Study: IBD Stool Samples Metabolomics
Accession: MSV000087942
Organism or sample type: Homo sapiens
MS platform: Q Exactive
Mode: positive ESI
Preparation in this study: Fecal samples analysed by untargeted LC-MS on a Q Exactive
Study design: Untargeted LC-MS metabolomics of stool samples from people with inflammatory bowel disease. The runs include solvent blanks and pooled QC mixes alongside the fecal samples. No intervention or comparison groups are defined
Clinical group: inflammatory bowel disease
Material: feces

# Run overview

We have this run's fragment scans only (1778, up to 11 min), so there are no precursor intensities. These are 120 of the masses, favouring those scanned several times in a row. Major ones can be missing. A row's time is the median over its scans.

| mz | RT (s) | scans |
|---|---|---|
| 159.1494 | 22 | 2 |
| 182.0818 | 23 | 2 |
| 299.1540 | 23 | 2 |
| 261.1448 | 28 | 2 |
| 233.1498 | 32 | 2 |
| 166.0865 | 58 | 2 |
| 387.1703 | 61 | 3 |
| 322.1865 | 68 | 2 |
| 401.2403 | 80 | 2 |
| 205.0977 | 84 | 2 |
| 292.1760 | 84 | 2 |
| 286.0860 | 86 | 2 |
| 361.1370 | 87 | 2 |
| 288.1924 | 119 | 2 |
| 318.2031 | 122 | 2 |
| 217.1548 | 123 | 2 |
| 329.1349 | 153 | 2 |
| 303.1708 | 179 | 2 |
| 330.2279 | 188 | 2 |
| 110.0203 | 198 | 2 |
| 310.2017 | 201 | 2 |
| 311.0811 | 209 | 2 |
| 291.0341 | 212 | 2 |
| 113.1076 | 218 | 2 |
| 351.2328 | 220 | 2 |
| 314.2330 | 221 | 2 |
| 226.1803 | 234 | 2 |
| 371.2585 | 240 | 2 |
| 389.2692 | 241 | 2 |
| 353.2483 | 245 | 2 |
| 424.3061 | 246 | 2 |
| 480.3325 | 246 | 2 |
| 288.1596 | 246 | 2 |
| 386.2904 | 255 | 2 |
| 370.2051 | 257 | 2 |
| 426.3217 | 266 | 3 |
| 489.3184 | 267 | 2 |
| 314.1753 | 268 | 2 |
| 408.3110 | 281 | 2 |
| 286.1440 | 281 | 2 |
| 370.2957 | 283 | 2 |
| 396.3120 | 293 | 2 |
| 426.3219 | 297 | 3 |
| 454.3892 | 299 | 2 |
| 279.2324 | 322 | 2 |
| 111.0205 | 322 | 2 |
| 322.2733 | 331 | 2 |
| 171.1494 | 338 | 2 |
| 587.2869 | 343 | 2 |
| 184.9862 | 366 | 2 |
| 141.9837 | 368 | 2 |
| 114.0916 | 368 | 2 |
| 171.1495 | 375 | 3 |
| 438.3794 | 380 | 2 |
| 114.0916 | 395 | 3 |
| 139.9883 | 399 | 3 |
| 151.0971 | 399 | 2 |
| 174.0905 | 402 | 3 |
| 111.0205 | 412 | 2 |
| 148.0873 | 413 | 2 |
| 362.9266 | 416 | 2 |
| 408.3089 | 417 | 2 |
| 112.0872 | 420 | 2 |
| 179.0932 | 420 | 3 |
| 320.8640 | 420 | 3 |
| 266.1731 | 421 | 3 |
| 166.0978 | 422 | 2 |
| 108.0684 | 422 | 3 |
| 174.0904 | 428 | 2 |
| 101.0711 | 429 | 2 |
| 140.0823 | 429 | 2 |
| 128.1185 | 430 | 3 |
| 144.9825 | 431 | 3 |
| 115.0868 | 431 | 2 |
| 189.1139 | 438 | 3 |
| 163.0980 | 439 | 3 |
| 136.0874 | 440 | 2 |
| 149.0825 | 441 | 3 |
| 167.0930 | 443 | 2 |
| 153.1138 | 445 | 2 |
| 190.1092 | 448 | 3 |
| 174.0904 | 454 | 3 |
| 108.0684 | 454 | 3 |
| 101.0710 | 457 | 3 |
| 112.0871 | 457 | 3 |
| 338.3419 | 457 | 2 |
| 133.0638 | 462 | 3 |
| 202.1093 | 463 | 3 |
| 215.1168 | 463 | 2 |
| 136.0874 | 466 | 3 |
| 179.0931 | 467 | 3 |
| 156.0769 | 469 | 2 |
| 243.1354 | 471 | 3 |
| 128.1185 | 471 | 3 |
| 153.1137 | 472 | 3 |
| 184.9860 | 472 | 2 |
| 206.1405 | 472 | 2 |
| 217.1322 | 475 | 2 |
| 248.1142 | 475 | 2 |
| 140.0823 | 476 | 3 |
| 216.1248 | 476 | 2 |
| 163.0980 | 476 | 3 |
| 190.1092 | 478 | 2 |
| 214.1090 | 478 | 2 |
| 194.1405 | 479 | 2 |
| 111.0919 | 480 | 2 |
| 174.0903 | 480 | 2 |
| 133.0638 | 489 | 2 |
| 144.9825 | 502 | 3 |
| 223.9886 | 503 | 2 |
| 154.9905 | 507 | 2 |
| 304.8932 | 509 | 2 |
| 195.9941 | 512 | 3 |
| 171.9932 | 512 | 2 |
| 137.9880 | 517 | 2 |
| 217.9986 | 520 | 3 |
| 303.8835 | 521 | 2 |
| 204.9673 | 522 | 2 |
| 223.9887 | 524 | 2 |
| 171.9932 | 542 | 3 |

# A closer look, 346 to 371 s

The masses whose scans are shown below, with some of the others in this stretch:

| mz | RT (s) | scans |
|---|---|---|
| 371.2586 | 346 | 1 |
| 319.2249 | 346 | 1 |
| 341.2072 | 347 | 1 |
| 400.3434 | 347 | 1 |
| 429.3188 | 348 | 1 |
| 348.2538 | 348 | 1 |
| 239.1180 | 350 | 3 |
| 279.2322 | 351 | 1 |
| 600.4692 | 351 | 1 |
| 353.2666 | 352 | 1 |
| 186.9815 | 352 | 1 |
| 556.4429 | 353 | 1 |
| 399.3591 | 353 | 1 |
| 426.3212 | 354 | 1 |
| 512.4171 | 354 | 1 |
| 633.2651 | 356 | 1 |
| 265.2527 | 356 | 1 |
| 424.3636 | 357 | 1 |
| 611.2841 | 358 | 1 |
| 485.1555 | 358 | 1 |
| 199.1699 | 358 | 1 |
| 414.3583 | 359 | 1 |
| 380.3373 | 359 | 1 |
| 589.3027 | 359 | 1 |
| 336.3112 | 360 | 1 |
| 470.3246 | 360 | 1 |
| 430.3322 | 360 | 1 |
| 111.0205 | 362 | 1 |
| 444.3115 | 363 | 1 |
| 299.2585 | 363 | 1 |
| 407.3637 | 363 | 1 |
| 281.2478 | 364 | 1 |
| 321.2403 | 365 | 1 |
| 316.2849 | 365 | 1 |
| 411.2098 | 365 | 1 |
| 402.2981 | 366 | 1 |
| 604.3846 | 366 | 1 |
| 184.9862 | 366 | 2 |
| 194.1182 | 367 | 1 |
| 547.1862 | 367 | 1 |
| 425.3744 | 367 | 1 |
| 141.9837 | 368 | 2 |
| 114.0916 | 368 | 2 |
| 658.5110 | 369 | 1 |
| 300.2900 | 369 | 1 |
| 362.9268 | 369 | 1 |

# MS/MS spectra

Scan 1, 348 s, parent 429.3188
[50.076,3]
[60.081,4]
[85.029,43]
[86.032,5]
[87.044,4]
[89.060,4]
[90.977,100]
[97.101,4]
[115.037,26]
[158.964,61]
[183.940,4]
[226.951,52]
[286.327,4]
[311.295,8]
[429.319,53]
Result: Tentative composition C22H46NaO6+. A better scan would help confirm this. Some main peaks are unassigned, so the spectrum may be mixed.

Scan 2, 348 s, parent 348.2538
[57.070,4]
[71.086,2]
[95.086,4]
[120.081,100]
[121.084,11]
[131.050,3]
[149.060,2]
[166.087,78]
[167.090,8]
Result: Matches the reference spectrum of N-Dodecanoylphenylalanine. Formula C21H33NO3, ion [M+H]+, structure CCCCCCCCCCCC(=O)NC(Cc1ccccc1)C(=O)O. Branching and double-bond position are not determined by this spectrum.

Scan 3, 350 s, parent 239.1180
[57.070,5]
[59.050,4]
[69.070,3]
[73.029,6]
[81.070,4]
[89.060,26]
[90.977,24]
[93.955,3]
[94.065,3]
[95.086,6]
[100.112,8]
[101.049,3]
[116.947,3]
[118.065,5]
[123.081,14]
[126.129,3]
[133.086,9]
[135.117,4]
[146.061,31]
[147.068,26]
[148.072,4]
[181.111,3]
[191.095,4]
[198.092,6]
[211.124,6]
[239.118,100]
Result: Neutral losses: CO to 211.124. Ion C15H15N2O+, likely [M+H]+ of C15H14N2O; structure open. A better scan would help confirm this.

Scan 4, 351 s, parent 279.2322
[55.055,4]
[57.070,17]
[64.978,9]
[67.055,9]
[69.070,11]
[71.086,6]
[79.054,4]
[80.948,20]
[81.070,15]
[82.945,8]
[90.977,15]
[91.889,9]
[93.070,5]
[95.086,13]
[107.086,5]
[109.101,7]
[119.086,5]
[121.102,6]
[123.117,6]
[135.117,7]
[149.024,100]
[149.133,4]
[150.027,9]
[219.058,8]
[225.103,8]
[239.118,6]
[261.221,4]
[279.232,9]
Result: Assigned product ions: 95.086 C7H11+, 81.070 C6H9+, 57.070 C4H9+. Tentative composition C18H31O2+. Some main peaks are unassigned, so the spectrum may be mixed.

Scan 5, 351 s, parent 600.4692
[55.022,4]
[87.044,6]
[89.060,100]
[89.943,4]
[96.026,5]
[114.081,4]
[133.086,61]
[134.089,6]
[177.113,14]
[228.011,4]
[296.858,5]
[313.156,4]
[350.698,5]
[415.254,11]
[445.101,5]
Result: Likely Polidocanol, CCCCCCCCCCCCOCCOCCOCCOCCOCCOCCOCCOCCOCCO or a close isomer (C30H62O10, [M+NH4]+). Likely class: Organooxygen compounds.

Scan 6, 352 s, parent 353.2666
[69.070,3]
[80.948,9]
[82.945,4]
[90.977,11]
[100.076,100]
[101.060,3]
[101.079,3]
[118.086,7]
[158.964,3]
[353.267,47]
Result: The ion is C19H38NaO4+. Another ion of the same compound would help confirm this. Some main peaks are unassigned, so the spectrum may be mixed.

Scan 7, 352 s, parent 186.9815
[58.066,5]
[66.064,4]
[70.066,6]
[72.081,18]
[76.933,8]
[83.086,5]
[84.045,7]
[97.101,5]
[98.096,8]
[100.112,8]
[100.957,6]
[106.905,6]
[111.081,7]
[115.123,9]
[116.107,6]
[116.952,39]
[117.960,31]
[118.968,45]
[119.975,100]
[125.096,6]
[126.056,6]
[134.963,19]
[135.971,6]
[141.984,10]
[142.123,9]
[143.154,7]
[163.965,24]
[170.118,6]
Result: Likely inorganic or metal-containing ion.

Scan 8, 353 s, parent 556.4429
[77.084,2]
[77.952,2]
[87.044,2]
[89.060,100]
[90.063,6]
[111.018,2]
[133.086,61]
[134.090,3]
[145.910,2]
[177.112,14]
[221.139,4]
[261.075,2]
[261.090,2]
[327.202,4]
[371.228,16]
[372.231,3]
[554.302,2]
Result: Likely Octaethylene glycol monododecyl ether, CCCCCCCCCCCCOCCOCCOCCOCCOCCOCCOCCOCCO or a close isomer (C28H58O9, [M+NH4]+). Likely class: Organooxygen compounds.

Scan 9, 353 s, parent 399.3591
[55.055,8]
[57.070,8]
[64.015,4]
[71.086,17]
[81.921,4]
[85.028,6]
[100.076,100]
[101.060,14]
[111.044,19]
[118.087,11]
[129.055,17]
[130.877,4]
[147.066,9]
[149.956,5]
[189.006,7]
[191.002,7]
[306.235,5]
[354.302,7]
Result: Fragments with one fitting formula: 129.055 C6H9O3+, 111.044 C6H7O2+, 101.060 C5H9O2+, 100.076 C5H10NO+, 71.086 C5H11+. Formula candidates: C23H47N2O3+, score 0.65. The first would be C23H46N2O3 as [M+H]+. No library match.

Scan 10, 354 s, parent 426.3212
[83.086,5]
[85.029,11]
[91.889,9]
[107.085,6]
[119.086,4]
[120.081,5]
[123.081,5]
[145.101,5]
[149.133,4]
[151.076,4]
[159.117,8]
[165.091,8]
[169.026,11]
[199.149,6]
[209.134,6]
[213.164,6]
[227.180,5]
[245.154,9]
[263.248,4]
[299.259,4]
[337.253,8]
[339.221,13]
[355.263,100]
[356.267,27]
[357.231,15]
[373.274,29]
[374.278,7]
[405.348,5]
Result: Tentatively cholic acid, CC(CCC(=O)O)C1CCC2C3C(O)CC4CC(O)CCC4(C)C3CC(O)C12C or a related isomer (C24H40O5, [M+NH4]+). Likely class: Steroids and steroid derivatives.

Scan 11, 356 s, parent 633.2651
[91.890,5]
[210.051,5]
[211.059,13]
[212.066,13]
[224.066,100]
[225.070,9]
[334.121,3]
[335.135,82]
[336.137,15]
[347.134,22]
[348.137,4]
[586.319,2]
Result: Formula: undetermined. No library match.

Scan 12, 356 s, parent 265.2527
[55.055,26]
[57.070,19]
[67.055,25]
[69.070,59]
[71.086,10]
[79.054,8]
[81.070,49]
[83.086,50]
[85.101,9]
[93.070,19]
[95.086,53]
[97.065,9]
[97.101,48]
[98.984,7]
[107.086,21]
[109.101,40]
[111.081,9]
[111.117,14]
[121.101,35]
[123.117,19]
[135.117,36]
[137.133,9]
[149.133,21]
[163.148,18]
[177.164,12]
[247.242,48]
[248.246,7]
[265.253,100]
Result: Fragments: 95.086 C7H11+, 69.070 C5H9+. The ion is C18H33O+. Likely class: Fatty Acyls.

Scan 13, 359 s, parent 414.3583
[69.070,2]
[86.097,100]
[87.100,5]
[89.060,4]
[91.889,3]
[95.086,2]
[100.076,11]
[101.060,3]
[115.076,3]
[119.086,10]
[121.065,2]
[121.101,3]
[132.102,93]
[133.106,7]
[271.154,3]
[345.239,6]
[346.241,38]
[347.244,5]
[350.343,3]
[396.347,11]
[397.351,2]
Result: The ion is C24H48NO4+. Likely class: Carboxylic acids and derivatives.

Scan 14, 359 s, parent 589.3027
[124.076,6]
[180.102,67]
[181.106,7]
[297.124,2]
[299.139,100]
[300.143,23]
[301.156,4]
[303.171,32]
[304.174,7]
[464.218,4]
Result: Tentatively C=CC1=C(C)C(Cc2[nH]c(Cc3[nH]c(C=C4NC(=O)C(C)=C4CC)c(C)c3CCC(=O)O)c(CCC(=O)O)c2C)NC1=O or a related isomer (C33H40N4O6, [M+H]+). Likely class: Tetrapyrroles and derivatives.

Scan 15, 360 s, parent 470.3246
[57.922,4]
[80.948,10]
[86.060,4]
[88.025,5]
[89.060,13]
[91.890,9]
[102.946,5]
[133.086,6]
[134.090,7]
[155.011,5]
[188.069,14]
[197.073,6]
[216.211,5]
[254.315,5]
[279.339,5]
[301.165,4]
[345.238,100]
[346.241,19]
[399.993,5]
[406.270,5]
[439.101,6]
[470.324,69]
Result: The ion is C27H45NNaO4+. A better scan would help confirm this.

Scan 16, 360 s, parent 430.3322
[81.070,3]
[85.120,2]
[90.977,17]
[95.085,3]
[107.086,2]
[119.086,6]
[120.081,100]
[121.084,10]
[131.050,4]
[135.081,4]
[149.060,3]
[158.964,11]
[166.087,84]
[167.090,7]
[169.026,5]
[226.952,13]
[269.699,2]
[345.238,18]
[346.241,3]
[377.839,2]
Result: A weak lead: FA 18:1 amide of phenylalanine, C27H43NO3, [M+H]+.

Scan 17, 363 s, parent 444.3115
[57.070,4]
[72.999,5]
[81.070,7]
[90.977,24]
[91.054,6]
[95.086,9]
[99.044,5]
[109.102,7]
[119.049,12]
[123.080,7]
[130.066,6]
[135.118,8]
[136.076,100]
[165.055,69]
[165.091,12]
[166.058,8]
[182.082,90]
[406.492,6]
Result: Peaks explained: 182.082 C9H12NO3+, 165.055 C9H9O3+, 136.076 C8H10NO+. C27H41NO4, [M+H]+: FA 18:2 amide of tyrosine or an isomer (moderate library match). Belongs to N-acyl amide.

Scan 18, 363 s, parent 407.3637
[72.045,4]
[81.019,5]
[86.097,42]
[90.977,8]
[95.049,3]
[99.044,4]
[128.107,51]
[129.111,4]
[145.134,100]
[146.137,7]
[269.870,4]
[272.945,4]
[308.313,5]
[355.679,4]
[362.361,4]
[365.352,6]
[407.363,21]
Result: Fragments: 145.134 C7H17N2O+, 128.107 C7H14NO+. Ion C25H47N2O2+, likely [M+H]+ of C25H46N2O2; structure open. Likely class: Carboximidic acids and derivatives.

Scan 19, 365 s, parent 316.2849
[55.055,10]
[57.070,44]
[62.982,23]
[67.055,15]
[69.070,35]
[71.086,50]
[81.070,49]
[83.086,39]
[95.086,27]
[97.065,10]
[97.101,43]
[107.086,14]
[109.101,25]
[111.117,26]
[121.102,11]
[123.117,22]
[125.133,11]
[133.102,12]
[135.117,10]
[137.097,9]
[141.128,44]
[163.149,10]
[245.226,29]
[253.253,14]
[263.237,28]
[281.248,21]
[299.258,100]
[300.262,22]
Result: The ion is C18H38NO3+. Likely class: Fatty Acyls.

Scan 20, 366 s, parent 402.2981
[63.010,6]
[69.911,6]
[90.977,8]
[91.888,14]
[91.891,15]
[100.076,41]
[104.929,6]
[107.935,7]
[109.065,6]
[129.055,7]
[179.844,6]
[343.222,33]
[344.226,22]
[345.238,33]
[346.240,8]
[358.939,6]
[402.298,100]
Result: The ion is C23H41NNaO3+. Another ion of the same compound would help confirm this.

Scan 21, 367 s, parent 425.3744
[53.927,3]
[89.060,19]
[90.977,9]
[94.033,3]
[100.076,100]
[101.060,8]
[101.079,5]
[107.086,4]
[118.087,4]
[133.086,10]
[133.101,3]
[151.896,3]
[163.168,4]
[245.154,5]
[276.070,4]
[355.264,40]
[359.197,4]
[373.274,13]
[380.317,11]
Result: Neutral losses: C2H7N to 380.317. Assigned product ions: 380.317 C23H42NO3+, 101.060 C5H9O2+, 100.076 C5H10NO+. Tentative composition C25H49N2O3+.

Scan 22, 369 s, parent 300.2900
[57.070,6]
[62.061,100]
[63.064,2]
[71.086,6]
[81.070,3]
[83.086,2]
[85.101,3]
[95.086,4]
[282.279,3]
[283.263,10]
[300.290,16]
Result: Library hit: Palmitoylethanolamide; C18H37NO2; [M+H]+; CCCCCCCCCCCCCCCC(=O)NCCO. Shorthand NAE 16:0. Chain, branch and double-bond positions are not determined. Class: Organic acids and derivatives > Carboximidic acids and derivatives.

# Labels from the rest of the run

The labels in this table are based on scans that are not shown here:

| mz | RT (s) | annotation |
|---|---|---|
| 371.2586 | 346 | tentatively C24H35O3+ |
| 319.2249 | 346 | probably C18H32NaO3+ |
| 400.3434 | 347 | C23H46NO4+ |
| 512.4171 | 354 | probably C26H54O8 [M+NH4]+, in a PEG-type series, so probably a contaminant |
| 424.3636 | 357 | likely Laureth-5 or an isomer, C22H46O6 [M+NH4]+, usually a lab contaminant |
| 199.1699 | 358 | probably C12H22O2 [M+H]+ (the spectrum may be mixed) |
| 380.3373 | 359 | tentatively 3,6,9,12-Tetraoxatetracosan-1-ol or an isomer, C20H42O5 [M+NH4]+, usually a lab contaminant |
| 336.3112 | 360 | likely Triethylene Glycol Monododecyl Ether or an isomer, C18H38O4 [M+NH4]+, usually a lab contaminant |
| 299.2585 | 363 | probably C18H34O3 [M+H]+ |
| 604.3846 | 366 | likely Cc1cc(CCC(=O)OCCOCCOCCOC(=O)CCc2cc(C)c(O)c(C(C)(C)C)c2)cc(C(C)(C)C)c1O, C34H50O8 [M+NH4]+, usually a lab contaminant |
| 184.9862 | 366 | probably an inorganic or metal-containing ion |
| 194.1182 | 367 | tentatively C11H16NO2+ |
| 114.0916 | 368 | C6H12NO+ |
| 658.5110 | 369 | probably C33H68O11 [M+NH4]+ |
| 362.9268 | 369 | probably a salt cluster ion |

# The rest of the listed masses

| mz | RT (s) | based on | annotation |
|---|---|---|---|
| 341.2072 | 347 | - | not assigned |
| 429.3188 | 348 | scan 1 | tentatively C22H46NaO6+ (the spectrum may be mixed) |
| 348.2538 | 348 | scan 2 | putatively N-Dodecanoylphenylalanine or an isomer, C21H33NO3 [M+H]+ |
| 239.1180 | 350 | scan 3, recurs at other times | probably C15H14N2O [M+H]+ (perhaps background, or a peak's tail) |
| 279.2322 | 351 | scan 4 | tentatively C18H31O2+ (the spectrum may be mixed) |
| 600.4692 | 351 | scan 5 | likely Polidocanol or an isomer, C30H62O10 [M+NH4]+, usually a lab contaminant |
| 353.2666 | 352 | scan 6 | probably C19H38NaO4+ (the spectrum may be mixed) |
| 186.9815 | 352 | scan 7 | probably an inorganic or metal-containing ion |
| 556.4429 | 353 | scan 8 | likely Octaethylene glycol monododecyl ether or an isomer, C28H58O9 [M+NH4]+, usually a lab contaminant |
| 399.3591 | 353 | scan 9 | not assigned |
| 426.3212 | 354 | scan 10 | tentatively cholic acid or an isomer, C24H40O5 [M+NH4]+ |
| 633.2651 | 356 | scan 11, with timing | probably [M+2Na-H]+ of the molecule that gives 589.3027 (C33H40N4O6) |
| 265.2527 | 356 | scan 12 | C18H33O+ |
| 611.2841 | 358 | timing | probably [M+Na]+ of the molecule that gives 589.3027 (C33H40N4O6) |
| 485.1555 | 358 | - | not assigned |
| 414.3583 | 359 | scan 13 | C24H48NO4+ |
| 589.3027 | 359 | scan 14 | tentatively C=CC1=C(C)C(Cc2[nH]c(Cc3[nH]c(C=C4NC(=O)C(C)=C4CC)c(C)c3CCC(=O)O)c(CCC(=O)O)c2C)NC1=O or an isomer, C33H40N4O6 [M+H]+ |
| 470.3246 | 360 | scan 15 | probably C27H45NNaO4+ |
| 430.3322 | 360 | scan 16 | tentatively FA 18:1 amide of phenylalanine, C27H43NO3 [M+H]+ |
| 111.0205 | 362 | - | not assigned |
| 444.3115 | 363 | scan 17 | tentatively FA 18:2 amide of tyrosine or an isomer, C27H41NO4 [M+H]+ |
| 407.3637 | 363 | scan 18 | probably C25H46N2O2 [M+H]+ |
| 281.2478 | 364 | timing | probably [M+H-H2O]+ of the molecule that gives 299.2585 (C18H34O3) |
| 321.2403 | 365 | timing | probably [M+Na]+ of the molecule that gives 299.2585 (C18H34O3) |
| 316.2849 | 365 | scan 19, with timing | probably [M+NH4]+ of the molecule that gives 299.2585 (C18H34O3) |
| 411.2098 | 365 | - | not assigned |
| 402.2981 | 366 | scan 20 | probably C23H41NNaO3+ |
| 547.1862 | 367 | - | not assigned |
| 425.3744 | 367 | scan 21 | tentatively C25H49N2O3+ |
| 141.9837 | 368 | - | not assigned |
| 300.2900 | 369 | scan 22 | putatively Palmitoylethanolamide or an isomer, C18H37NO2 [M+H]+ |

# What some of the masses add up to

- At 359 s, 3 masses probably come from one molecule, tentatively C=CC1=C(C)C(Cc2[nH]c(Cc3[nH]c(C=C4NC(=O)C(C)=C4CC)c(C)c3CCC(=O)O)c(CCC(=O)O)c2C)NC1=O or an isomer (C33H40N4O6): 589.3027 [M+H]+, 611.2841 [M+Na]+ and 633.2651 [M+2Na-H]+.
- At 363 s, 4 masses probably come from one molecule, C18H34O3: 299.2585 [M+H]+, 321.2403 [M+Na]+, 316.2849 [M+NH4]+ and 281.2478 [M+H-H2O]+.